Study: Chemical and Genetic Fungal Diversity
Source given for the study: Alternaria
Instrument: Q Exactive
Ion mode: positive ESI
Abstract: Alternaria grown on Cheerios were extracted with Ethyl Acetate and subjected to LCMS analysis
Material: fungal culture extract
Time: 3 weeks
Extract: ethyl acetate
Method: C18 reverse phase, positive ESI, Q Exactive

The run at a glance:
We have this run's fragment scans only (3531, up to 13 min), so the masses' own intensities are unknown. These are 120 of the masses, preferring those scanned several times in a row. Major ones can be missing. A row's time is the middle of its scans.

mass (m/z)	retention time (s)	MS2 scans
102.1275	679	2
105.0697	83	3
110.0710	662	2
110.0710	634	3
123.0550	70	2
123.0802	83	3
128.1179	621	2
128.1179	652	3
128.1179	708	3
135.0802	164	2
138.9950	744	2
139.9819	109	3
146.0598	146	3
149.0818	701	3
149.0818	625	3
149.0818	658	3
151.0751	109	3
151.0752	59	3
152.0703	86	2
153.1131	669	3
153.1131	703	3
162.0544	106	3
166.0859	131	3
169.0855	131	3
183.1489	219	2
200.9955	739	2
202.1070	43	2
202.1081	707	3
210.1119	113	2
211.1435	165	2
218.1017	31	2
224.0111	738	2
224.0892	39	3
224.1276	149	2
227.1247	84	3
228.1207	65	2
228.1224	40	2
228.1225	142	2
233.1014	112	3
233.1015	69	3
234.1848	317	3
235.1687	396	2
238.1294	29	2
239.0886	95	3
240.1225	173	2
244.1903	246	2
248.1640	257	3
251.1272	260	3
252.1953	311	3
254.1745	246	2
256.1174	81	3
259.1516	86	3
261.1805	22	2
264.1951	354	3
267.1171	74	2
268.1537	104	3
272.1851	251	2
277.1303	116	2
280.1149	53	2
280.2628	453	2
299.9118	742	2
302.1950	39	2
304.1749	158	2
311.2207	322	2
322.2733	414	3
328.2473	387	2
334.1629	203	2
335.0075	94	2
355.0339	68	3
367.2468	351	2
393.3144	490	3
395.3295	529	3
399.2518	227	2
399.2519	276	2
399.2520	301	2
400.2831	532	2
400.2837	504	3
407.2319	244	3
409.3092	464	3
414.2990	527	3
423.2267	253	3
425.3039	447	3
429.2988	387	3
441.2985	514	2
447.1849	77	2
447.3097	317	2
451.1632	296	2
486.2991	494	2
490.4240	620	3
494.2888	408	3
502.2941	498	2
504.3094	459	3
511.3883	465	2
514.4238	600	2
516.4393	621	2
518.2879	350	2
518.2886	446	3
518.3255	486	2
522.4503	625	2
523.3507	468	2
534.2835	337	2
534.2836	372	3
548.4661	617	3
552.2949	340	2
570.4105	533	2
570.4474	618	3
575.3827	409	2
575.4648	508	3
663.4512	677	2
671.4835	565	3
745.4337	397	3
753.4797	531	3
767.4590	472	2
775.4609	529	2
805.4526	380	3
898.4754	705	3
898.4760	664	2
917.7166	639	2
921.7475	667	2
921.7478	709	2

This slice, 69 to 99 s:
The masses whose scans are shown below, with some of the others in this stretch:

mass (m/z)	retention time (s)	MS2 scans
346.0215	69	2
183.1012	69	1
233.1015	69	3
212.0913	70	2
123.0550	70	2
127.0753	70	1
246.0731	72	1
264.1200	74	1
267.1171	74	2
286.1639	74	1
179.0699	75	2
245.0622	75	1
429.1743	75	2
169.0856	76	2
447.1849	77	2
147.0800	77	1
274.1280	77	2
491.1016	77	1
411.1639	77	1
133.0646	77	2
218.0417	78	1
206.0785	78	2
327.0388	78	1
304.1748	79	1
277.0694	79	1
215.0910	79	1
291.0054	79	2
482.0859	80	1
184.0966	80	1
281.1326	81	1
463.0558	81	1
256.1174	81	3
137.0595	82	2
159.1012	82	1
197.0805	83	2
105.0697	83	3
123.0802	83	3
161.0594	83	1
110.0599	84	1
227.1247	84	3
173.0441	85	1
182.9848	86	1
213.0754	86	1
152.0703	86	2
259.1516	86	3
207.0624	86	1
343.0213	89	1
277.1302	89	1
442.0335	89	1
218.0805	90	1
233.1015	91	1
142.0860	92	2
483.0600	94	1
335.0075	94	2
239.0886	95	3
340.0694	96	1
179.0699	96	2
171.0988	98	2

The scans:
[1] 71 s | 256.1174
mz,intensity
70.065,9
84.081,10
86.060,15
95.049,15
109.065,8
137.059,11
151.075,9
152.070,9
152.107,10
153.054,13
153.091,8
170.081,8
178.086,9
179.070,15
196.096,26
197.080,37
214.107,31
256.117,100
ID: Composition C12H18NO5+; not identified further. Confidence 0.99.
Assigned peaks: m/z 256.117 C12H18NO5+ (precursor); m/z 214.107 C10H16NO4+ (loss of C2H2O); m/z 197.080 C10H13O4+ (loss of C2H5NO); m/z 196.096 C10H14NO3+ (loss of C2H4O2); m/z 179.070 C10H11O3+ (loss of C2H7NO2); m/z 178.086 C10H12NO2+ (loss of C2H6O3); m/z 170.081 C8H12NO3+ (loss of C4H6O2); m/z 153.091 C9H13O2+ (loss of C3H5NO3); m/z 153.054 C8H9O3+ (loss of C4H9NO2); m/z 152.107 C9H14NO+ (loss of C3H4O4); m/z 152.070 C8H10NO2+ (loss of C4H8O3); m/z 151.075 C9H11O2+ (loss of C3H7NO3); m/z 137.059 C8H9O2+ (loss of C4H9NO3); m/z 109.065 C7H9O+ (loss of C5H9NO4); m/z 95.049 C6H7O+ (loss of C6H11NO4); m/z 86.060 C4H8NO+ (loss of C8H10O4); m/z 84.081 C5H10N+ (loss of C7H8O5); m/z 70.065 C4H8N+ (loss of C8H10O5)

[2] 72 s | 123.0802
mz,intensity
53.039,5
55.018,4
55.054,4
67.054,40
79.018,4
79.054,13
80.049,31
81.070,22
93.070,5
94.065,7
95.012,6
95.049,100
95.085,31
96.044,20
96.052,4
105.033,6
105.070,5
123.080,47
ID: Ion C8H11O+, likely [M+H]+ of C8H10O; structure open. Confidence 0.84.
Assigned peaks: m/z 123.080 C8H11O+ (precursor); m/z 105.070 C8H9+ (loss of H2O); m/z 95.085 C7H11+ (loss of CO); m/z 95.049 C6H7O+ (loss of C2H4); m/z 93.070 C7H9+ (loss of CH2O); m/z 81.070 C6H9+ (loss of C2H2O); m/z 79.054 C6H7+ (loss of C2H4O); m/z 67.054 C5H7+ (loss of C3H4O); m/z 55.054 C4H7+ (loss of C4H4O); m/z 55.018 C3H3O+ (loss of C5H8); m/z 53.039 C4H5+ (loss of C4H6O)

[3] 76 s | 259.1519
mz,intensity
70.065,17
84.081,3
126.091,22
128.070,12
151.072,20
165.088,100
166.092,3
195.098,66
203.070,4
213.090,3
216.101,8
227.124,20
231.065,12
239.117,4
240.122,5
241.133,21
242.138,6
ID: Ion C9H19N6O3+, likely [M+H]+ of C9H18N6O3; structure open. Confidence 0.92.
Assigned peaks: m/z 227.124 C8H15N6O2+ (loss of CH4O); m/z 195.098 C7H11N6O+; m/z 165.088 C6H9N6+; m/z 128.070 C6H10NO2+ (loss of C3H9N5O); m/z 70.065 C4H8N+ (loss of C5H11N5O3)
Ranked candidates for C9H18N6O3 [M+H]+: COCNc1nc(NCOC)nc(NCOC)n1: 45%; COCNc1nc(N)nc(N(COC)COC)n1: 24%; something else: 31%

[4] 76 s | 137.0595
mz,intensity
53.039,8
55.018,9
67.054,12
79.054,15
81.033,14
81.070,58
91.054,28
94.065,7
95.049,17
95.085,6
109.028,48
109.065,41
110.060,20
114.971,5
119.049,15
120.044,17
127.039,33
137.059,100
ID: Composition C8H9O2+; not identified further. Confidence 1.00.
Assigned peaks: m/z 137.059 C8H9O2+ (precursor); m/z 119.049 C8H7O+ (loss of H2O); m/z 109.065 C7H9O+ (loss of CO); m/z 109.028 C6H5O2+ (loss of C2H4); m/z 95.049 C6H7O+ (loss of C2H2O); m/z 91.054 C7H7+ (loss of CH2O2); m/z 81.070 C6H9+ (loss of C2O2); m/z 81.033 C5H5O+ (loss of C3H4O); m/z 79.054 C6H7+ (loss of C2H2O2); m/z 67.054 C5H7+ (loss of C3H2O2); m/z 55.018 C3H3O+ (loss of C5H6O); m/z 53.039 C4H5+ (loss of C4H4O2)

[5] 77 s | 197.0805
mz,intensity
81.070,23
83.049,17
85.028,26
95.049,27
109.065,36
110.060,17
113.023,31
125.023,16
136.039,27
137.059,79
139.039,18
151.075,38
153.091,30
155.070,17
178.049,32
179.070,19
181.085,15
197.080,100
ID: Composition C10H13O4+; not identified further. A better scan would help confirm this. Confidence 0.97.
Assigned peaks: m/z 197.080 C10H13O4+ (precursor); m/z 179.070 C10H11O3+ (loss of H2O); m/z 155.070 C8H11O3+ (loss of C2H2O); m/z 153.091 C9H13O2+ (loss of CO2); m/z 151.075 C9H11O2+ (loss of CH2O2); m/z 139.039 C7H7O3+ (loss of C3H6O); m/z 137.059 C8H9O2+ (loss of C2H4O2); m/z 125.023 C6H5O3+ (loss of C4H8O); m/z 113.023 C5H5O3+ (loss of C5H8O); m/z 109.065 C7H9O+ (loss of C3H4O3); m/z 95.049 C6H7O+ (loss of C4H6O3); m/z 85.028 C4H5O2+ (loss of C6H8O2); m/z 83.049 C5H7O+ (loss of C5H6O3); m/z 81.070 C6H9+ (loss of C4H4O4)

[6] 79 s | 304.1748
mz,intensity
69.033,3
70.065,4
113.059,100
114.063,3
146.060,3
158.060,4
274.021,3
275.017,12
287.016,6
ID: Likely C=C(C)C(=O)OCCOCCOCCOC(=O)C(=C)C (C14H22O6, [M+NH4]+). Confidence 0.71. Likely class: Carboxylic acids and derivatives.
Assigned peaks: m/z 113.059 C6H9O2+ (loss of C8H17NO4)
Ranked candidates for C14H22O6 [M+NH4]+: C=C(C)C(=O)OCCOCCOCCOC(=O)C(=C)C: 71%; something else: 29%

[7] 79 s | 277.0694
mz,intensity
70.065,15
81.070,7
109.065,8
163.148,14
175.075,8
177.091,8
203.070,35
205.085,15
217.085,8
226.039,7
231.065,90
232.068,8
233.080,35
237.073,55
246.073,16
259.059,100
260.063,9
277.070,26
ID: Neutral losses: H2O to 259.059, CO2 to 233.080, CH2O2 to 231.065, C2H2O3 to 203.070. Fragments with one fitting formula: 109.065 C7H9O+, 81.070 C6H9+, 70.065 C4H8N+. No formula scored well. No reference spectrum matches.

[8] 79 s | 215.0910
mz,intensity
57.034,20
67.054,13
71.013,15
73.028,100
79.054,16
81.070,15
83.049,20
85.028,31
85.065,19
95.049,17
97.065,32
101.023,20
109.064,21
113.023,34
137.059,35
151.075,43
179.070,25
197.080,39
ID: Composition C10H15O5+; not identified further. Confidence 0.99.
Assigned peaks: m/z 197.080 C10H13O4+ (loss of H2O); m/z 179.070 C10H11O3+ (loss of 2 H2O); m/z 151.075 C9H11O2+ (loss of CH2O2 + H2O); m/z 137.059 C8H9O2+ (loss of C2H6O3); m/z 113.023 C5H5O3+ (loss of C5H10O2); m/z 109.064 C7H9O+ (loss of C3H6O4); m/z 101.023 C4H5O3+ (loss of C6H10O2); m/z 97.065 C6H9O+ (loss of C4H6O4); m/z 95.049 C6H7O+ (loss of C4H8O4); m/z 85.065 C5H9O+ (loss of C5H6O4); m/z 85.028 C4H5O2+ (loss of C6H10O3); m/z 83.049 C5H7O+ (loss of C5H8O4); m/z 81.070 C6H9+ (loss of C4H6O5); m/z 79.054 C6H7+ (loss of C4H8O5); m/z 73.028 C3H5O2+ (loss of C7H10O3); m/z 71.013 C3H3O2+ (loss of C7H12O3); m/z 67.054 C5H7+ (loss of C5H8O5); m/z 57.034 C3H5O+ (loss of C7H10O4)

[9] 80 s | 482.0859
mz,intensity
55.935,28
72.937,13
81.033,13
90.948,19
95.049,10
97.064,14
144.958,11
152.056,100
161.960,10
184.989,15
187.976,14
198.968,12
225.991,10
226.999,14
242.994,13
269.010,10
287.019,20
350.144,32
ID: Fragments with one fitting formula: 97.064 C6H9O+, 95.049 C6H7O+, 81.033 C5H5O+. No formula scored well. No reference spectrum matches.

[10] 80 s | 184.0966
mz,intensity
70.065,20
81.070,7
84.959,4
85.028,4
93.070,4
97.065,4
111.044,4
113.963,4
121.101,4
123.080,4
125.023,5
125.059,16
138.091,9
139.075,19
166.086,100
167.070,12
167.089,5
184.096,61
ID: Ion C9H14NO3+, likely [M+H]+ of C9H13NO3; structure open. Confidence 0.78.
Assigned peaks: m/z 184.096 C9H14NO3+ (precursor); m/z 167.070 C9H11O3+ (loss of NH3); m/z 166.086 C9H12NO2+ (loss of H2O); m/z 139.075 C8H11O2+ (loss of CH3NO); m/z 138.091 C8H12NO+ (loss of CH2O2); m/z 125.059 C7H9O2+ (loss of C2H5NO); m/z 125.023 C6H5O3+ (loss of C3H9N); m/z 123.080 C8H11O+ (loss of CH3NO2); m/z 93.070 C7H9+ (loss of C2H5NO3); m/z 85.028 C4H5O2+ (loss of C5H9NO); m/z 81.070 C6H9+ (loss of C3H5NO3); m/z 70.065 C4H8N+ (loss of C5H6O3)
Ranked candidates for C9H13NO3 [M+H]+: 3-Aipta, CC(=O)C1=C(O)C(C(C)C)NC1=O: 16%; something else: 84%

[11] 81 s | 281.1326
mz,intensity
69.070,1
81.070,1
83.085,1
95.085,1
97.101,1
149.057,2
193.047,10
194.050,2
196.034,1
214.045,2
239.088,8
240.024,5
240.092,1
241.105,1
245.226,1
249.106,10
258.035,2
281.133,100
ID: Composition C9H18N6NaO3+; not identified further. This ion alone may not settle the call.

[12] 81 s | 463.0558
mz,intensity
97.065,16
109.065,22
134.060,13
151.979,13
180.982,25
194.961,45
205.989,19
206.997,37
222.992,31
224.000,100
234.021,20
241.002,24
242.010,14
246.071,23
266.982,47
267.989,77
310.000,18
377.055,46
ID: Neutral losses: C3H2O3 to 377.055. Fragments with one fitting formula: 109.065 C7H9O+, 97.065 C6H9O+. No formula scored well. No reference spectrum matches.

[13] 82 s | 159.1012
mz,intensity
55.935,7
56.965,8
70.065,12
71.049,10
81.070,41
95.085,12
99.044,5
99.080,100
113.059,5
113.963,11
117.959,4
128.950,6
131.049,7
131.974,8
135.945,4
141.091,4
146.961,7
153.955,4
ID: Neutral losses: C2H4O2 to 99.080, CH2O2 + H2O to 95.085. Fragments with one fitting formula: 99.080 C6H11O+, 95.085 C7H11+, 81.070 C6H9+, 71.049 C4H7O+. No formula scored well. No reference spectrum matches.

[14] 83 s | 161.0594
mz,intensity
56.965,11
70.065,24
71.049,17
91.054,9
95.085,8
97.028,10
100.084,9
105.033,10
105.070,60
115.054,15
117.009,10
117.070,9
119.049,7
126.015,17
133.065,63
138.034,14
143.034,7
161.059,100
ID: Neutral losses: CO to 133.065, C2H2O to 119.049, CO2 to 117.070, CH2O2 to 115.054. Fragments with one fitting formula: 117.070 C9H9+, 115.054 C9H7+, 105.070 C8H9+, 95.085 C7H11+, 91.054 C7H7+, 70.065 C4H8N+. Commonly read as 70.065 (proline immonium), though other structures fit. No formula scored well. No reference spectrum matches.

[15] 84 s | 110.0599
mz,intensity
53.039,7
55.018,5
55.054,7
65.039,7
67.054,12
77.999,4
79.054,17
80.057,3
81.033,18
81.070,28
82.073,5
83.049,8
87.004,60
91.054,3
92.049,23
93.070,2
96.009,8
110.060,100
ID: Ion C6H8NO+, likely [M+H]+ of C6H7NO; structure open.

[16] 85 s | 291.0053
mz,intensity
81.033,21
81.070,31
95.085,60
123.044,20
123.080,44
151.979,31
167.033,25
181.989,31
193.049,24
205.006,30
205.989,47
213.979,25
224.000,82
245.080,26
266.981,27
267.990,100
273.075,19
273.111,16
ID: Reads as iron adduct ion (FeC11H11N2O4+). A better scan would help confirm this. Confidence 0.88.

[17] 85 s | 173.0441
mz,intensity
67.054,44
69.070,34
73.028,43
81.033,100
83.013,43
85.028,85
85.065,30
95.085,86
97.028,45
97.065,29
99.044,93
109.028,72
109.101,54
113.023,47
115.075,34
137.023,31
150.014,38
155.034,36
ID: Composition C7H9O5+; not identified further. Confidence 0.93.
Assigned peaks: m/z 155.034 C7H7O4+ (loss of H2O); m/z 137.023 C7H5O3+ (loss of 2 H2O); m/z 113.023 C5H5O3+ (loss of C2H4O2); m/z 109.028 C6H5O2+ (loss of CH2O2 + H2O); m/z 99.044 C5H7O2+ (loss of C2H2O3); m/z 97.028 C5H5O2+ (loss of C2H4O3); m/z 85.065 C5H9O+ (loss of C2O4); m/z 85.028 C4H5O2+ (loss of C3H4O3); m/z 83.013 C4H3O2+ (loss of C3H6O3); m/z 81.033 C5H5O+ (loss of C2H4O4); m/z 73.028 C3H5O2+ (loss of C4H4O3); m/z 67.054 C5H7+ (loss of C2H2O5)

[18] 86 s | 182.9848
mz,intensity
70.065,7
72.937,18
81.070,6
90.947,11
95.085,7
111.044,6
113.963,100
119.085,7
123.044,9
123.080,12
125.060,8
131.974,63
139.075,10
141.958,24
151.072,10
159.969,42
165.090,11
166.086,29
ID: Reads as iron adduct ion (FeC5H7N2O2+). A better scan would help confirm this. Confidence 0.92.

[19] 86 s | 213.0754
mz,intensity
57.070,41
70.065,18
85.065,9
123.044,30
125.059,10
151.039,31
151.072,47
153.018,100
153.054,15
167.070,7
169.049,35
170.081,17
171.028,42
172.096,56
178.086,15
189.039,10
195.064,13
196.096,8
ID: Neutral losses: H2O to 195.064, C3H6 to 171.028, C2H4O2 to 153.054. Fragments with one fitting formula: 171.028 C7H7O5+, 169.049 C8H9O4+, 153.054 C8H9O3+, 125.059 C7H9O2+, 123.044 C7H7O2+, 85.065 C5H9O+, 70.065 C4H8N+, 57.070 C4H9+. Commonly read as 70.065 (proline immonium), though other structures fit. No formula scored well. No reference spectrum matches.

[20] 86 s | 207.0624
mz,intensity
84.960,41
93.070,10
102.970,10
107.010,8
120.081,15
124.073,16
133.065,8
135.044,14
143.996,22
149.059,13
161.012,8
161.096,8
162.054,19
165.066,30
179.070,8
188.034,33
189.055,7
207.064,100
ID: Fragments with one fitting formula: 93.070 C7H9+. No formula scored well. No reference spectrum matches.

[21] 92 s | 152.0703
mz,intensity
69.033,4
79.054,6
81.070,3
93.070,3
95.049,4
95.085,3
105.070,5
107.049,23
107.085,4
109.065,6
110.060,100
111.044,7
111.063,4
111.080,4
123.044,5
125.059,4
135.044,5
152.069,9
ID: Composition C8H10NO2+; not identified further. Confidence 1.00.
Assigned peaks: m/z 152.069 C8H10NO2+ (precursor); m/z 135.044 C8H7O2+ (loss of NH3); m/z 123.044 C7H7O2+ (loss of CH3N); m/z 111.044 C6H7O2+ (loss of C2H3N); m/z 110.060 C6H8NO+ (loss of C2H2O); m/z 109.065 C7H9O+ (loss of HNCO); m/z 107.049 C7H7O+ (loss of CH3NO); m/z 79.054 C6H7+ (loss of C2H3NO2)

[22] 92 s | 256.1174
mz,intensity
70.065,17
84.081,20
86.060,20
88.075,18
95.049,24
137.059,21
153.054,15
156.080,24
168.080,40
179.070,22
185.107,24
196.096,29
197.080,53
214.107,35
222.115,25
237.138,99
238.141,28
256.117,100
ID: Best ion formula, uncertain: C12H18NO5+. A better scan would help confirm this. Confidence 0.85.
Assigned peaks: m/z 256.117 C12H18NO5+ (precursor); m/z 214.107 C10H16NO4+ (loss of C2H2O); m/z 197.080 C10H13O4+ (loss of C2H5NO); m/z 196.096 C10H14NO3+ (loss of C2H4O2); m/z 179.070 C10H11O3+ (loss of C2H7NO2); m/z 156.080 C11H10N+; m/z 153.054 C8H9O3+ (loss of C4H9NO2); m/z 137.059 C8H9O2+ (loss of C4H9NO3); m/z 95.049 C6H7O+ (loss of C6H11NO4); m/z 88.075 C4H10NO+ (loss of C8H8O4); m/z 86.060 C4H8NO+ (loss of C8H10O4); m/z 84.081 C5H10N+ (loss of C7H8O5); m/z 70.065 C4H8N+ (loss of C8H10O5)

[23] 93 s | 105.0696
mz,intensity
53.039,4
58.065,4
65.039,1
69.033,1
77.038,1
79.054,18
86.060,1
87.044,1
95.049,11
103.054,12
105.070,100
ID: This mass peaks at the same time as that of scan 2, and the two masses fit one molecule, C8H10O, as [M+H]+ there and [M+H-H2O]+ here. So this ion is probably C8H9+.

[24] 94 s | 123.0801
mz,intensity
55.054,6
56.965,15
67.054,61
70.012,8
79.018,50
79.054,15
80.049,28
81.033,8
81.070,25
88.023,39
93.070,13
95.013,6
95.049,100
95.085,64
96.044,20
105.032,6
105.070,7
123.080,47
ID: Ion C8H11O+, likely [M+H]+ of C8H10O; structure open. Confidence 0.84.
Assigned peaks: m/z 123.080 C8H11O+ (precursor); m/z 105.070 C8H9+ (loss of H2O); m/z 95.085 C7H11+ (loss of CO); m/z 95.049 C6H7O+ (loss of C2H4); m/z 93.070 C7H9+ (loss of CH2O); m/z 81.070 C6H9+ (loss of C2H2O); m/z 81.033 C5H5O+ (loss of C3H6); m/z 79.054 C6H7+ (loss of C2H4O); m/z 79.018 C5H3O+ (loss of C3H8); m/z 67.054 C5H7+ (loss of C3H4O); m/z 55.054 C4H7+ (loss of C4H4O)

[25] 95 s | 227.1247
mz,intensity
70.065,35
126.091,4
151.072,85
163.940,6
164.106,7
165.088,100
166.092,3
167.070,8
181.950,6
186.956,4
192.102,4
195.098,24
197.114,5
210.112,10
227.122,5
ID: Neutral losses: CH4O to 195.098. Fragments with one fitting formula: 70.065 C4H8N+. Commonly read as 70.065 (proline immonium), though other structures fit. No formula scored well. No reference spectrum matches.

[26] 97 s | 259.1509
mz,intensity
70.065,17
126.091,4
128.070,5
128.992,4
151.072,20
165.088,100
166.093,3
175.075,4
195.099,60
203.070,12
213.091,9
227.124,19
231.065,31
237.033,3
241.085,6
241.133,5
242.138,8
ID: Ion C9H19N6O3+, likely [M+H]+ of C9H18N6O3; structure open. Confidence 0.92.
Assigned peaks: m/z 227.124 C8H15N6O2+ (loss of CH4O); m/z 195.099 C7H11N6O+; m/z 165.088 C6H9N6+; m/z 128.070 C6H10NO2+ (loss of C3H9N5O); m/z 70.065 C4H8N+ (loss of C5H11N5O3)
Ranked candidates for C9H18N6O3 [M+H]+: COCNc1nc(NCOC)nc(NCOC)n1: 45%; COCNc1nc(N)nc(N(COC)COC)n1: 24%; something else: 31%

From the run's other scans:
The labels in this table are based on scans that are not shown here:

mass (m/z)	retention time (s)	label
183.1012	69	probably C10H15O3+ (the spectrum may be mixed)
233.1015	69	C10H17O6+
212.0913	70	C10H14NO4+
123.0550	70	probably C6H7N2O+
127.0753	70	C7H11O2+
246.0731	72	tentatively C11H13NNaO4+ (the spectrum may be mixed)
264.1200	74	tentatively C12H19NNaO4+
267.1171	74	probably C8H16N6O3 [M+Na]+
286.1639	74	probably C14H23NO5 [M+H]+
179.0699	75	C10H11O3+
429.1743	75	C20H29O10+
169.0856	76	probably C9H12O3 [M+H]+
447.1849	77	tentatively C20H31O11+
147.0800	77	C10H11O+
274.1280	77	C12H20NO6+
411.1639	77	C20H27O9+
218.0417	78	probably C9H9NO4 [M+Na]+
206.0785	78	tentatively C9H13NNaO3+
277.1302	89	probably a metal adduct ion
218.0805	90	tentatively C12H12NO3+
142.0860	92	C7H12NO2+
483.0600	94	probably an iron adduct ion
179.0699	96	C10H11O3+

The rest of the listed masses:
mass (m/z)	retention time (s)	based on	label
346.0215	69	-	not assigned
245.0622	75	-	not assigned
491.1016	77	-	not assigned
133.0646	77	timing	probably [M+H-2H2O]+ of the molecule that gives 169.0856 (C9H12O3)
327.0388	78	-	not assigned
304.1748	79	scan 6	likely C=C(C)C(=O)OCCOCCOCCOC(=O)C(=C)C, C14H22O6 [M+NH4]+, usually a lab contaminant
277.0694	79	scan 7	not assigned
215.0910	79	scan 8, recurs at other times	C10H15O5+ (perhaps background, or a peak's tail)
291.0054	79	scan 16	probably an iron adduct ion
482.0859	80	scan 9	not assigned
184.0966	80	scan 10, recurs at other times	probably C9H13NO3 [M+H]+ (perhaps background, or a peak's tail)
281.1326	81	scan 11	probably C9H18N6NaO3+
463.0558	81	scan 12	not assigned
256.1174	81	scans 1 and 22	C12H18NO5+
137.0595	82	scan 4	C8H9O2+
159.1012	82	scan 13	not assigned
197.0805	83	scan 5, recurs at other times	probably C10H13O4+ (perhaps background, or a peak's tail)
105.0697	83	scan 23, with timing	probably [M+H-H2O]+ of the molecule that gives 123.0802 (C8H10O)
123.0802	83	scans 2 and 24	probably C8H10O [M+H]+
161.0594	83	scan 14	not assigned
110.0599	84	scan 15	probably C6H7NO [M+H]+
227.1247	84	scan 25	not assigned
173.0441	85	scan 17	C7H9O5+
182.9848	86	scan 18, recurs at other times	probably an iron adduct ion (perhaps background, or a peak's tail)
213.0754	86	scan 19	not assigned
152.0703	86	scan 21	C8H10NO2+
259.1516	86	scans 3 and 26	probably C9H18N6O3 [M+H]+
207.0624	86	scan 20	not assigned
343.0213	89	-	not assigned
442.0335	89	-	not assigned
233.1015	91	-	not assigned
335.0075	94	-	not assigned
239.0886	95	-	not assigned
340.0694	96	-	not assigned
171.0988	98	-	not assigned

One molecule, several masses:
- At 76 s, 2 masses probably come from one molecule, C9H12O3: 169.0856 [M+H]+ and 133.0646 [M+H-2H2O]+.
- At 83 s, 2 masses probably come from one molecule, C8H10O: 123.0802 [M+H]+ and 105.0697 [M+H-H2O]+.